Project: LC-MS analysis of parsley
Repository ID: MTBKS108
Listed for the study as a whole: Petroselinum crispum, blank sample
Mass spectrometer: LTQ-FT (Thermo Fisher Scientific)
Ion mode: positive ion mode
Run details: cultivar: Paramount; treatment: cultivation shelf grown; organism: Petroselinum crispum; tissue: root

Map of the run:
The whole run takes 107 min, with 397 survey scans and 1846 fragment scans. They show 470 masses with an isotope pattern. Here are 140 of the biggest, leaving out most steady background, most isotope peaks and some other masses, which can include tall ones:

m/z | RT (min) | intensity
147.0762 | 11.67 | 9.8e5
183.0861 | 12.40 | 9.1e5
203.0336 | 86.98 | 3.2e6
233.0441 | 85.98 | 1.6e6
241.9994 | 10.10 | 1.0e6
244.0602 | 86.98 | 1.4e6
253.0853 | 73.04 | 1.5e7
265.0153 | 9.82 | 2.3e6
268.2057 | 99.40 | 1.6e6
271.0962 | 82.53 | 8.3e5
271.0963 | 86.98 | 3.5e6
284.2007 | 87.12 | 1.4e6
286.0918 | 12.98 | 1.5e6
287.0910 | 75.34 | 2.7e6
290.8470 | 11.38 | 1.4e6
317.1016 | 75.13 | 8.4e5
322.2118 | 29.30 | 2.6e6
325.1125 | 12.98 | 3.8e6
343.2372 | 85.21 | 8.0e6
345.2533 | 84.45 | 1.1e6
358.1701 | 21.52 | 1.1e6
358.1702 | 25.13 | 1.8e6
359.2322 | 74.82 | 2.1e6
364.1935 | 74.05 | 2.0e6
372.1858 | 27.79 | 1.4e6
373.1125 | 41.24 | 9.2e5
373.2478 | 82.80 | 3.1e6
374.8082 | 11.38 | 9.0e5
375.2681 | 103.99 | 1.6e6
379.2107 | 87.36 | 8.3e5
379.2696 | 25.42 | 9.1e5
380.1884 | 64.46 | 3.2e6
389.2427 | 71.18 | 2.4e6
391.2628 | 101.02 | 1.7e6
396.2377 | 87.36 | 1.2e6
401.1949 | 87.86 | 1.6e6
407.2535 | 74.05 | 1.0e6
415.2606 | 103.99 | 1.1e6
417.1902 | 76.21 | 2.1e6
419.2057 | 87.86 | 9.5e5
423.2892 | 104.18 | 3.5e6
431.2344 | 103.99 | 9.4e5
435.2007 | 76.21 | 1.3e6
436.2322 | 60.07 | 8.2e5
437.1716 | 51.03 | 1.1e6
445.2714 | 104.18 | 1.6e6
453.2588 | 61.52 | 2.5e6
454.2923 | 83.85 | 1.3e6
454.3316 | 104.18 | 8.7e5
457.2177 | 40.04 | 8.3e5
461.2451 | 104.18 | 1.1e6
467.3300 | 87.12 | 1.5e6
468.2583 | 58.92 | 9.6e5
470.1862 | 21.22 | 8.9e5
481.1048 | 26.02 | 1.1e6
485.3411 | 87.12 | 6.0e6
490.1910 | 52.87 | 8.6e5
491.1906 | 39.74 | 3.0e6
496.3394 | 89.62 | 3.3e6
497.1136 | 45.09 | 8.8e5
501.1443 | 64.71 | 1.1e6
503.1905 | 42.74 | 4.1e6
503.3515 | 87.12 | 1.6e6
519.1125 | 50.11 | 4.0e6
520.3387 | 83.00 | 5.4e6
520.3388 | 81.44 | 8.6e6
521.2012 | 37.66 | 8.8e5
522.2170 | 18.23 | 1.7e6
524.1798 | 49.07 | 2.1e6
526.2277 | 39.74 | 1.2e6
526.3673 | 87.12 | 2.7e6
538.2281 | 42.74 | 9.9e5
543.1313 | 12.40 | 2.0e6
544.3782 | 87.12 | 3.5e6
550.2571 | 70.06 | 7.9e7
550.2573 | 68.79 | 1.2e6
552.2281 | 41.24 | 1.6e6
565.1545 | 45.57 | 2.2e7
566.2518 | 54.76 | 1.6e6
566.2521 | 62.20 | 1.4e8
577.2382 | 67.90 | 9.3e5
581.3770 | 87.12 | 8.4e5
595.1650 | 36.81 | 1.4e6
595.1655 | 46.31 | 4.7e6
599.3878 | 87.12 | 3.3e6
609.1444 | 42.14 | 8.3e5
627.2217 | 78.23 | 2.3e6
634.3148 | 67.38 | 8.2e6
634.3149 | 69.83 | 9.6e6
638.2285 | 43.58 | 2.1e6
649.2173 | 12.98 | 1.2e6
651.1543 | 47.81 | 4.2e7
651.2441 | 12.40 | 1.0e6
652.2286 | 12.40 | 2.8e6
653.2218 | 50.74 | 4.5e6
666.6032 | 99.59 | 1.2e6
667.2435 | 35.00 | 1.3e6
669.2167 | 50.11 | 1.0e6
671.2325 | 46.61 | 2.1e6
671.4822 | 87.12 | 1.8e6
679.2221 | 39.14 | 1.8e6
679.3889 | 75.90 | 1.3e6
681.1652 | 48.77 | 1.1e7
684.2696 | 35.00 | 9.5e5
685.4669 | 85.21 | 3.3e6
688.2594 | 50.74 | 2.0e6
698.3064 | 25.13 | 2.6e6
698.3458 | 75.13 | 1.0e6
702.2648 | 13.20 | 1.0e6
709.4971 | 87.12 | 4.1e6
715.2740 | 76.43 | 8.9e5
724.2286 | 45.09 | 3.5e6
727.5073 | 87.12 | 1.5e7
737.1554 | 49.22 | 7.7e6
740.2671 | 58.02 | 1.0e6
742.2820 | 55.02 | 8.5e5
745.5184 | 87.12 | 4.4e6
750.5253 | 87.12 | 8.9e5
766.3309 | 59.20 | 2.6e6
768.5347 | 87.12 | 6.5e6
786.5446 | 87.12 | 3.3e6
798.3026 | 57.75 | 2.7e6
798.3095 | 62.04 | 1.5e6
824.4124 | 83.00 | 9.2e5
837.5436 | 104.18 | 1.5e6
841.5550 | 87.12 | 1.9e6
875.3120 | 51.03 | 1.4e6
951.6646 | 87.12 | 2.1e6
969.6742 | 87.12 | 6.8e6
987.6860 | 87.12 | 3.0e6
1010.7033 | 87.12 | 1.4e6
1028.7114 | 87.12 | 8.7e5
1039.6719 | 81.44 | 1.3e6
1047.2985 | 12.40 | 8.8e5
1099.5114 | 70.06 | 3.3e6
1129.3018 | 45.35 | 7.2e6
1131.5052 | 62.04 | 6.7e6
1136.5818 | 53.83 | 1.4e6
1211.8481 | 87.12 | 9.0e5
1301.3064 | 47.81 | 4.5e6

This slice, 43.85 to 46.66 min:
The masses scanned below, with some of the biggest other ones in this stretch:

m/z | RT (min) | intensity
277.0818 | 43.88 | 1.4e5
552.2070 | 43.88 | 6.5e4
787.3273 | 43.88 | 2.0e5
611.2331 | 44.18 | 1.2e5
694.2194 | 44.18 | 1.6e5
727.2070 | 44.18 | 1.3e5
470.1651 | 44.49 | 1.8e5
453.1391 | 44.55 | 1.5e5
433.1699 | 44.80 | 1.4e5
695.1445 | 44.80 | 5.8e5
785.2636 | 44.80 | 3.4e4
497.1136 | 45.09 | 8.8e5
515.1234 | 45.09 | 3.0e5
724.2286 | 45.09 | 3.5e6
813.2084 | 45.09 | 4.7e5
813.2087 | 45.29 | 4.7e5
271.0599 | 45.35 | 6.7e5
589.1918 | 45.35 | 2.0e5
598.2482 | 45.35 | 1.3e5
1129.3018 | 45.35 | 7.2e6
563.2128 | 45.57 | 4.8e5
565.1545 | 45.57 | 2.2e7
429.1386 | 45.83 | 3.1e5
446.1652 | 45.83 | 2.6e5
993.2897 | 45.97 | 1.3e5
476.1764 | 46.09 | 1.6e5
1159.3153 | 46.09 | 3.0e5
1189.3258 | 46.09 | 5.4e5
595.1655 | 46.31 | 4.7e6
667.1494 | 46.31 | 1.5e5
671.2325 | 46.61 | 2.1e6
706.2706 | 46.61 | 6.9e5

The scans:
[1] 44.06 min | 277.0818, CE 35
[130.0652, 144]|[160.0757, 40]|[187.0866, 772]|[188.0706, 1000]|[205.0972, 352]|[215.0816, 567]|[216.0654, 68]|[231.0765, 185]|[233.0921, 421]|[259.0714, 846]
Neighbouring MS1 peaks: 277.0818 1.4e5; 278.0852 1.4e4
Likely formula C13H12N2O5 ([M+H]+, ion C13H13N2O5+). Estimated probability 0.94.
Chance of each structure for C13H12N2O5 [M+H]+:
  O=C(O)C(=O)NC(Cc1c[nH]c2ccccc12)C(=O)O (in silico) (22%)
  other (78%)
Peak formulas, by exact mass:
  m/z 130.0652 C9H8N+
  m/z 160.0757 C10H10NO+
  m/z 187.0866 C11H11N2O+ loss of C2H2O4
  m/z 188.0706 C11H10NO2+ loss of C2H3NO3
  m/z 205.0972 C11H13N2O2+ loss of C2O3
  m/z 215.0816 C12H11N2O2+ loss of CH2O3
  m/z 216.0654 C12H10NO3+ loss of CH3NO2
  m/z 231.0765 C12H11N2O3+ loss of CH2O2
  m/z 233.0921 C12H13N2O3+ loss of CO2
  m/z 259.0714 C13H11N2O4+ loss of H2O

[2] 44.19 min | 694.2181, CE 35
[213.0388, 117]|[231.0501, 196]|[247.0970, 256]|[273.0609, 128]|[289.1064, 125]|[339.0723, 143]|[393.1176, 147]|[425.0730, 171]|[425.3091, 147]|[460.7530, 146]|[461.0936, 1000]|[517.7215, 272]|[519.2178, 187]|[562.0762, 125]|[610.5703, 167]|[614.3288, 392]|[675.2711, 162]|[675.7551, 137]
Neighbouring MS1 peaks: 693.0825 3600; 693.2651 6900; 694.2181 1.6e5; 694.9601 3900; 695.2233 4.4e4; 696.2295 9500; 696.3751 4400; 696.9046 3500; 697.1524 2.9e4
Tentative composition C28H40NO19+. Estimated probability 0.56.
Peak formulas, by exact mass:
  m/z 213.0388 C9H9O6+
  m/z 231.0501 C9H11O7+
  m/z 247.0970 C14H15O4+
  m/z 273.0609 C11H13O8+
  m/z 289.1064 C16H17O5+
  m/z 339.0723 C15H15O9+
  m/z 393.1176 C19H21O9+
  m/z 425.0730 C18H17O12+
  m/z 461.0936 C18H21O14+

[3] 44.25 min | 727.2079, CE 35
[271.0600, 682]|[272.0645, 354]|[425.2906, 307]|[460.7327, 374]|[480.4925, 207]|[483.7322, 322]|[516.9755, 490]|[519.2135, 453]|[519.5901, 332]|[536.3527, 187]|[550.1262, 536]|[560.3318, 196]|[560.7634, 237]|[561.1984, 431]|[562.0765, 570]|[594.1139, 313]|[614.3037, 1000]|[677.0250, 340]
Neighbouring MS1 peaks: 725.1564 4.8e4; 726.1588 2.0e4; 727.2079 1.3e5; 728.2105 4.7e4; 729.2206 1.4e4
The ion is C32H39O19+. Much of the strong signal is not assigned to this ion.

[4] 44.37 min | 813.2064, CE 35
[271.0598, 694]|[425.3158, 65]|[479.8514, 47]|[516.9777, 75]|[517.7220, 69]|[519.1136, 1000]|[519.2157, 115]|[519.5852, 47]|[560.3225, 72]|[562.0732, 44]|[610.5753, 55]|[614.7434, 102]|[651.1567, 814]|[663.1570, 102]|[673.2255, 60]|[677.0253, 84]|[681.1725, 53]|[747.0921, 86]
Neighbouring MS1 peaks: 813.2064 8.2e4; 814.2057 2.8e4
The ion is C35H41O22+. Estimated probability 0.97.
Peak formulas, by exact mass:
  m/z 271.0598 C15H11O5+
  m/z 519.1136 C24H23O13+
  m/z 651.1567 C29H31O17+
  m/z 663.1570 C30H31O17+

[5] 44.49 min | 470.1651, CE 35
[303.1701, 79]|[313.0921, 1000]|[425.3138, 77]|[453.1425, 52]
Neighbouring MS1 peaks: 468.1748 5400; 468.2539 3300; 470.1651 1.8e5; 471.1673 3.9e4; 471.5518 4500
Tentative composition C21H28NO11+. Estimated probability 0.57.
Peak formulas, by exact mass:
  m/z 313.0921 C14H17O8+

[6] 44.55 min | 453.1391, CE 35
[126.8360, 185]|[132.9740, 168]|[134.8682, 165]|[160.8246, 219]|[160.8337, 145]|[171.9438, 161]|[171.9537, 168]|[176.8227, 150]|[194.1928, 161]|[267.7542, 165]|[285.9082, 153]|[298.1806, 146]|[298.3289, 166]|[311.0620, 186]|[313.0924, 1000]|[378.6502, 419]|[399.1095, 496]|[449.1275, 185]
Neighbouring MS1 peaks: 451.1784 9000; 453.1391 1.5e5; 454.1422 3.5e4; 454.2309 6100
Tentative composition C21H25O11+. Much of the strong signal is not assigned to this ion.

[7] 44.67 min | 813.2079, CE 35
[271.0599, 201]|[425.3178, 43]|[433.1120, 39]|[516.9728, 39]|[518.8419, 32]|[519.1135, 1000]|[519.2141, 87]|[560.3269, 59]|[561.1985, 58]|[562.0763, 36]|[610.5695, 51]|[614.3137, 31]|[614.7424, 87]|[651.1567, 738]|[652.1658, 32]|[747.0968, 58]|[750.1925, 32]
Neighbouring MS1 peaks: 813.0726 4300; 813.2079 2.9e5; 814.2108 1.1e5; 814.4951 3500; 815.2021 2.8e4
The ion is C35H41O22+. Estimated probability 0.97.
Peak formulas, by exact mass:
  m/z 271.0599 C15H11O5+
  m/z 519.1135 C24H23O13+
  m/z 561.1985 C28H33O12+
  m/z 651.1567 C29H31O17+

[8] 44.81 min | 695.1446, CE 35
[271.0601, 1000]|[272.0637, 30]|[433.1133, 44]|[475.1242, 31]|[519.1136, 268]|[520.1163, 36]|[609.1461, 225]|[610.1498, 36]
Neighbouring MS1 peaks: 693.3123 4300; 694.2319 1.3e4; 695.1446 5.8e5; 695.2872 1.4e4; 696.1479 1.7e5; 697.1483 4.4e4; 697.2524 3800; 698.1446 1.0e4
Tentatively Apigenin 7-glucuronide-4'-(6''-malonylglucoside), O=C(O)CC(=O)OCC1OC(Oc2ccc(-c3cc(=O)c4c(O)cc(OC5OC(C(=O)O)C(O)C(O)C5O)cc4o3)cc2)C(O)C(O)C1O or a related isomer (C30H30O19, [M+H]+). Estimated probability 0.52.
Peak formulas, by exact mass:
  m/z 271.0601 C15H11O5+
  m/z 433.1133 C21H21O10+
  m/z 519.1136 C24H23O13+
  m/z 609.1461 C27H29O16+ loss of C3H2O3

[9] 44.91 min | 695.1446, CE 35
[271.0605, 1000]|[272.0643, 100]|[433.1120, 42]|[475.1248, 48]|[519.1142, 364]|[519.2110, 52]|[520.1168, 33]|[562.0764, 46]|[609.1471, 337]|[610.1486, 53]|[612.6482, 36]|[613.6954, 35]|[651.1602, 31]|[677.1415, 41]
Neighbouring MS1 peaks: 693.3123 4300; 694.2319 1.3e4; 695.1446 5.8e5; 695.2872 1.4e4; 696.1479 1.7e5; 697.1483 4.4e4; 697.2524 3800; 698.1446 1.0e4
Tentatively Apigenin 7-glucuronide-4'-(6''-malonylglucoside), O=C(O)CC(=O)OCC1OC(Oc2ccc(-c3cc(=O)c4c(O)cc(OC5OC(C(=O)O)C(O)C(O)C5O)cc4o3)cc2)C(O)C(O)C1O or a related isomer (C30H30O19, [M+H]+). Estimated probability 0.52.
Peak formulas, by exact mass:
  m/z 271.0605 C15H11O5+
  m/z 433.1120 C21H21O10+
  m/z 475.1248 C23H23O11+
  m/z 519.1142 C24H23O13+
  m/z 609.1471 C27H29O16+ loss of C3H2O3

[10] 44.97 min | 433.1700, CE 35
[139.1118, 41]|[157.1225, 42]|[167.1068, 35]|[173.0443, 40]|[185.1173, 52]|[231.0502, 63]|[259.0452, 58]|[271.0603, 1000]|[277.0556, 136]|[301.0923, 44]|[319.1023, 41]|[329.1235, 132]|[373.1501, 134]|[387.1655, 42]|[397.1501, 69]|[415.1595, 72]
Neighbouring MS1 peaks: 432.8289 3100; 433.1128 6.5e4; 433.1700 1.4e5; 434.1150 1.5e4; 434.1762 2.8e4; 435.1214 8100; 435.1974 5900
Mass differences fit C2H4O2 to 373.1501. Ranked ion formulas (unconfirmed): C20H25N4O7+, score 0.10. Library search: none.

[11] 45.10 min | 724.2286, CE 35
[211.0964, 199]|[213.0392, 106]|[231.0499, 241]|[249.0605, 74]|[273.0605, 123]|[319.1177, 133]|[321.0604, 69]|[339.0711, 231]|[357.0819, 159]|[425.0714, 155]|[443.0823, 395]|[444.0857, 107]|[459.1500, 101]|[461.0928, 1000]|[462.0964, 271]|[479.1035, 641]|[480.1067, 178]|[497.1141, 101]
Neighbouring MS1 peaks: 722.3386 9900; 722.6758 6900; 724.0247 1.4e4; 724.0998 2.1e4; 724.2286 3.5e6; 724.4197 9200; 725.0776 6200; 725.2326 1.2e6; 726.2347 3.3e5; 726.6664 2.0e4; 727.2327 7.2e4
Ranked ion formulas (unconfirmed): C40H39NO10P+, score 0.20; C42H34N3O9+, score 0.14. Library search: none.

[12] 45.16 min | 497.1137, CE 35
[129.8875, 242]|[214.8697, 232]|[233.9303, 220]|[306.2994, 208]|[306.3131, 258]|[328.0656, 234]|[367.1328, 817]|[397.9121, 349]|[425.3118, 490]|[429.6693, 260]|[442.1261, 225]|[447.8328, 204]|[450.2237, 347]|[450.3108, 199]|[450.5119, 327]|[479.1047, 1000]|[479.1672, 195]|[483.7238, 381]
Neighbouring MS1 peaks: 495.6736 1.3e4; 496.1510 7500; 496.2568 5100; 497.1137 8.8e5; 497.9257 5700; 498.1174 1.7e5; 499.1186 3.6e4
Mass differences fit H2O to 479.1047. No formula scored well. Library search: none.

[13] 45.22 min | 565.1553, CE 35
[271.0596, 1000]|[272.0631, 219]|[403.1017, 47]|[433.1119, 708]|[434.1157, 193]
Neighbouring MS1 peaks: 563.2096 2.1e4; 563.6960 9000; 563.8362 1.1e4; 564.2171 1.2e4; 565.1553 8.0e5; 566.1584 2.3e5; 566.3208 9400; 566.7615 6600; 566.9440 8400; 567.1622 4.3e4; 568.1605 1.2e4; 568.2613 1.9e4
The ion is C26H29O14+. Estimated probability 1.00.
Peak formulas, by exact mass:
  m/z 271.0596 C15H11O5+
  m/z 403.1017 C20H19O9+
  m/z 433.1119 C21H21O10+

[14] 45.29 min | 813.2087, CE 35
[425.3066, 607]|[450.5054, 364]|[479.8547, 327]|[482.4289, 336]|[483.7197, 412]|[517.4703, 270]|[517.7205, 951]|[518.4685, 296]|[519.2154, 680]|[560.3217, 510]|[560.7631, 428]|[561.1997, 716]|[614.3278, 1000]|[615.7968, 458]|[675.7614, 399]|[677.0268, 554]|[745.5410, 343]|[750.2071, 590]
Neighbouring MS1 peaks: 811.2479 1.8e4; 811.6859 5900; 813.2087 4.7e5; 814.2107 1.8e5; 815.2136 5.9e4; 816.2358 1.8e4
The ion is C35H41O22+. This scan alone may not settle the call. Much of the strong signal is not assigned to this ion.

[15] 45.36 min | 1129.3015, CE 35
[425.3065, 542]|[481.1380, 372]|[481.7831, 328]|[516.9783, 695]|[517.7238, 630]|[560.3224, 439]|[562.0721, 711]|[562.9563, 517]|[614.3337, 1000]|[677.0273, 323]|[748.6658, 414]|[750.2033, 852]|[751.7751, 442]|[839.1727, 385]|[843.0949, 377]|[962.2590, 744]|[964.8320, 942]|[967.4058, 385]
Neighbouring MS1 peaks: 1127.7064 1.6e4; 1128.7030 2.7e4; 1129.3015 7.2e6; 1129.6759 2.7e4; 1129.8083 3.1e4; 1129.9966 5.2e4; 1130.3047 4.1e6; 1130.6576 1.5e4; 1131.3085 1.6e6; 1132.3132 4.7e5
Tentative composition C52H57O28+. Much of the strong signal is not assigned to this ion.

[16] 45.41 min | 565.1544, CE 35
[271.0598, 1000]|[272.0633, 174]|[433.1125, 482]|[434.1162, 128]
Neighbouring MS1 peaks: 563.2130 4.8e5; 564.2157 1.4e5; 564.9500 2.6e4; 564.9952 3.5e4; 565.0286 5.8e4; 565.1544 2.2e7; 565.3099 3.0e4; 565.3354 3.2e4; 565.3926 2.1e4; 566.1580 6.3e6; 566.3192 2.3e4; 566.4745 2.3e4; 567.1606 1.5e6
The ion is C26H29O14+. Estimated probability 1.00.
Peak formulas, by exact mass:
  m/z 271.0598 C15H11O5+
  m/z 433.1125 C21H21O10+

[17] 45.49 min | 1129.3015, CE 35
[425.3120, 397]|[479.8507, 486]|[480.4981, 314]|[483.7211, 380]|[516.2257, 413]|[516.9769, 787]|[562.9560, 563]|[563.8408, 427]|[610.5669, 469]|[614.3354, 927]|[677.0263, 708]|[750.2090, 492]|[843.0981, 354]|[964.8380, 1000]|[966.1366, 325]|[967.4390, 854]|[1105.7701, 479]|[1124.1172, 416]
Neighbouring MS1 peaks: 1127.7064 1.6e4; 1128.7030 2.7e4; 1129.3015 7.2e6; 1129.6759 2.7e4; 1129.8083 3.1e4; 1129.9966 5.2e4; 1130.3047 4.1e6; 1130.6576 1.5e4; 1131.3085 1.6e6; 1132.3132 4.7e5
Tentative composition C52H57O28+. Much of the strong signal is not assigned to this ion.

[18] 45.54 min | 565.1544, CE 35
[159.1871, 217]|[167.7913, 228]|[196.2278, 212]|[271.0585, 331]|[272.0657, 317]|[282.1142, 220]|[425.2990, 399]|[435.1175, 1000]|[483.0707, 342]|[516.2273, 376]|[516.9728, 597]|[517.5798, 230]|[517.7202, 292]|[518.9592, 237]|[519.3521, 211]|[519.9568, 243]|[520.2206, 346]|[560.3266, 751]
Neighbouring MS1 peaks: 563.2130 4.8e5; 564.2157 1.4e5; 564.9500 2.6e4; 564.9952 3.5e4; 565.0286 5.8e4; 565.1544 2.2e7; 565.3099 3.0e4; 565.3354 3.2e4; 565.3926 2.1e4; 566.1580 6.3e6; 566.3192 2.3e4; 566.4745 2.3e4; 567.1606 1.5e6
The ion is C26H29O14+. This scan alone may not settle the call. Much of the strong signal is not assigned to this ion.

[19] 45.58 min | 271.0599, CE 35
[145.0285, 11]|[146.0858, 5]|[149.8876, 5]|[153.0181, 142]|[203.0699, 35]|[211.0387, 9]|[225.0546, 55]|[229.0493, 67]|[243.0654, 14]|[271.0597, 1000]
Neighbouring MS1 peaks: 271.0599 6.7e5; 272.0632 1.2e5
The ion is C15H11O5+. Estimated probability 1.00.
Peak formulas, by exact mass:
  m/z 145.0285 C9H5O2+
  m/z 153.0181 C7H5O4+
  m/z 211.0387 C13H7O3+ loss of C2H4O2
  m/z 225.0546 C14H9O3+ loss of CH2O2
  m/z 229.0493 C13H9O4+ loss of C2H2O
  m/z 243.0654 C14H11O4+ loss of CO
  m/z 271.0597 precursor

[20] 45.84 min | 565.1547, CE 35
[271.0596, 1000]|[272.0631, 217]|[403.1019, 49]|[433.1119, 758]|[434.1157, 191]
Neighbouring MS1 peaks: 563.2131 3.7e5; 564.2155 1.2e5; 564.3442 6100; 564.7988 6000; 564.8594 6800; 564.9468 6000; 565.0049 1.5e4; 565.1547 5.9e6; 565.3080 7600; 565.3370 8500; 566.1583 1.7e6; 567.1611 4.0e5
The ion is C26H29O14+. Estimated probability 1.00.
Peak formulas, by exact mass:
  m/z 271.0596 C15H11O5+
  m/z 403.1019 C20H19O9+
  m/z 433.1119 C21H21O10+

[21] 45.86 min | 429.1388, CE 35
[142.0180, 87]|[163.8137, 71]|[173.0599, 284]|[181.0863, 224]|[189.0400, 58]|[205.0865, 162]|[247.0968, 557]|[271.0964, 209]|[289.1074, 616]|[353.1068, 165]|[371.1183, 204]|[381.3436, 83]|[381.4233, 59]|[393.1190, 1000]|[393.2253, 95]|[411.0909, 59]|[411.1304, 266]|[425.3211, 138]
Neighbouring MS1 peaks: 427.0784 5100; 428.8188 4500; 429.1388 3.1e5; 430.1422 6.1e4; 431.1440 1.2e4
Tentative composition C19H25O11+. Estimated probability 0.85.
Peak formulas, by exact mass:
  m/z 173.0599 C11H9O2+
  m/z 181.0863 C10H13O3+
  m/z 189.0400 C7H9O6+
  m/z 205.0865 C12H13O3+
  m/z 247.0968 C14H15O4+
  m/z 271.0964 C16H15O4+
  m/z 289.1074 C16H17O5+
  m/z 353.1068 C13H21O11+ loss of C6H4
  m/z 393.1190 C19H21O9+ loss of 2 H2O
  m/z 411.1304 C19H23O10+ loss of H2O

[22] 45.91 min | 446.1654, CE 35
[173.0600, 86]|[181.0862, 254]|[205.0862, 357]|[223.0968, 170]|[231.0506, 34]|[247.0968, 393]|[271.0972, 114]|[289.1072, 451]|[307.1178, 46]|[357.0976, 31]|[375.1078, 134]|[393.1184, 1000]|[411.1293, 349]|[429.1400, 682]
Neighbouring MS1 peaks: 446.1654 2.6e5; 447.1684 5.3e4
Likely formula C19H24O11 ([M+NH4]+, ion C19H28NO11+). Estimated probability 0.97.
Peak formulas, by exact mass:
  m/z 173.0600 C11H9O2+
  m/z 181.0862 C10H13O3+
  m/z 205.0862 C12H13O3+
  m/z 223.0968 C12H15O4+
  m/z 247.0968 C14H15O4+
  m/z 271.0972 C16H15O4+
  m/z 289.1072 C16H17O5+
  m/z 307.1178 C16H19O6+
  m/z 375.1078 C19H19O8+
  m/z 393.1184 C19H21O9+ loss of 2 H2O + NH3
  m/z 411.1293 C19H23O10+ loss of H2O + NH3
  m/z 429.1400 C19H25O11+ loss of NH3

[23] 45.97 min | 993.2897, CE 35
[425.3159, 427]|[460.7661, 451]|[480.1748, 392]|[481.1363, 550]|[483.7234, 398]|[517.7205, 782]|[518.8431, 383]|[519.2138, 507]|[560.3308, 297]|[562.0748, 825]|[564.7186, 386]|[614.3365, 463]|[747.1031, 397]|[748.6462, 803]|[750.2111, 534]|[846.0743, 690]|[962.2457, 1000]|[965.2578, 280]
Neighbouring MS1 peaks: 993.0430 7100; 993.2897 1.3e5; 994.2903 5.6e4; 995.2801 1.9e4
Mass differences fit C2H4 to 965.2578, CH5N to 962.2457. No formula scored well. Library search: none.

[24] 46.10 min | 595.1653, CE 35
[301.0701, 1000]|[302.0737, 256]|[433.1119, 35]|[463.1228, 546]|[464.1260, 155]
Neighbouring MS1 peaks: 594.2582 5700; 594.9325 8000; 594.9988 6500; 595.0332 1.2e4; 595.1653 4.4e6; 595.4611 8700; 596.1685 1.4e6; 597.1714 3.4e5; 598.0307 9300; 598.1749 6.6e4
The ion is C27H31O15+. Estimated probability 1.00.
Peak formulas, by exact mass:
  m/z 301.0701 C16H13O6+
  m/z 463.1228 C22H23O11+

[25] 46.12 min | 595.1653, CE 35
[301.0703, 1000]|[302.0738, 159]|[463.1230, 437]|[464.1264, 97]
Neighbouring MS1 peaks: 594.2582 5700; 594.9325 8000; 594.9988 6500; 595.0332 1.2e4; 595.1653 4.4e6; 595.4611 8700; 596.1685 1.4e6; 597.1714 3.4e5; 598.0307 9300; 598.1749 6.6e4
The ion is C27H31O15+. Estimated probability 1.00.
Peak formulas, by exact mass:
  m/z 301.0703 C16H13O6+
  m/z 463.1230 C22H23O11+

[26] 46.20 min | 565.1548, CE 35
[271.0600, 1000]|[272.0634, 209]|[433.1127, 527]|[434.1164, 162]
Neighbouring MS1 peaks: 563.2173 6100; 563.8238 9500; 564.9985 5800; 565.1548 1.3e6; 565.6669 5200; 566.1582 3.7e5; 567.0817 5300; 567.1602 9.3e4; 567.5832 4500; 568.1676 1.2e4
The ion is C26H29O14+. Estimated probability 1.00.
Peak formulas, by exact mass:
  m/z 271.0600 C15H11O5+
  m/z 433.1127 C21H21O10+

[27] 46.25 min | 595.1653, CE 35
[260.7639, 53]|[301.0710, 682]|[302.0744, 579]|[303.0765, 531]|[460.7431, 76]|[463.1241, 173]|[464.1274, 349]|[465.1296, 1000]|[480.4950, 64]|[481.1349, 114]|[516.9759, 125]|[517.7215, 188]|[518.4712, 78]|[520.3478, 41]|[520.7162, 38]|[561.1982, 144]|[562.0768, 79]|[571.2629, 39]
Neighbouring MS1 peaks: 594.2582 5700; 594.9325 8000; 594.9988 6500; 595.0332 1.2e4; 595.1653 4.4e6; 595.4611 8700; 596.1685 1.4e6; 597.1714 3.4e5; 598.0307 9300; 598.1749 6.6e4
The ion is C27H31O15+. Much of the strong signal is not assigned to this ion.

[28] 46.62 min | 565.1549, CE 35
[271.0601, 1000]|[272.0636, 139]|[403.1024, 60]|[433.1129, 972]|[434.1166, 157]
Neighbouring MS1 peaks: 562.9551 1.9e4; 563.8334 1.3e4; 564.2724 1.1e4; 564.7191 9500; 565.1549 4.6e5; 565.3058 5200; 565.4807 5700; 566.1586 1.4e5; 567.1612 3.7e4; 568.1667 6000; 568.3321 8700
The ion is C26H29O14+. Estimated probability 1.00.
Peak formulas, by exact mass:
  m/z 271.0601 C15H11O5+
  m/z 403.1024 C20H19O9+
  m/z 433.1129 C21H21O10+

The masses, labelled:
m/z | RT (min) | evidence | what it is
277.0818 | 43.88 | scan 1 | probably C13H12N2O5 [M+H]+
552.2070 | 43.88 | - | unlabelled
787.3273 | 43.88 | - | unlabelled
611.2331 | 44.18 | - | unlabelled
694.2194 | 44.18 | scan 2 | tentatively C28H40NO19+
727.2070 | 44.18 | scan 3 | probably C32H39O19+ (the spectrum may be mixed)
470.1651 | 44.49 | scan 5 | tentatively C21H28NO11+
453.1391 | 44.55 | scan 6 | tentatively C21H25O11+ (the spectrum may be mixed)
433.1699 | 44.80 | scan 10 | unlabelled
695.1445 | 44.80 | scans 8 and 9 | tentatively Apigenin 7-glucuronide-4'-(6''-malonylglucoside) or an isomer, C30H30O19 [M+H]+
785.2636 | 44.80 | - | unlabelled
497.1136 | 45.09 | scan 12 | unlabelled
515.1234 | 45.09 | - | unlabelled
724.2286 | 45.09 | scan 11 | unlabelled
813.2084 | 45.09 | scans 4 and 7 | C35H41O22+
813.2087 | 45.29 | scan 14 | probably C35H41O22+ (the spectrum may be mixed)
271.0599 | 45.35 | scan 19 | C15H11O5+
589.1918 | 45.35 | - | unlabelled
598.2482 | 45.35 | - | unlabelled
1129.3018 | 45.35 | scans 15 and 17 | tentatively C52H57O28+ (the spectrum may be mixed)
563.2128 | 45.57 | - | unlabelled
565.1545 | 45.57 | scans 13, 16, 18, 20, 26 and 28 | C26H29O14+
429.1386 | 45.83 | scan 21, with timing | probably [M+H]+ of the molecule that gives 446.1652 (C19H24O11)
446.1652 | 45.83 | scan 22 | probably C19H24O11 [M+NH4]+
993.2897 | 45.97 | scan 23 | unlabelled
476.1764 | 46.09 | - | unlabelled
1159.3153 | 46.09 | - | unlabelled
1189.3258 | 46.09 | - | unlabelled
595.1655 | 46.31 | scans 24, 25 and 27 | C27H31O15+
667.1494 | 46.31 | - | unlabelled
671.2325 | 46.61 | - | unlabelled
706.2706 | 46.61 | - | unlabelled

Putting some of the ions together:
- At 45.83 min, 2 masses probably come from one molecule, C19H24O11: 446.1652 [M+NH4]+ and 429.1386 [M+H]+.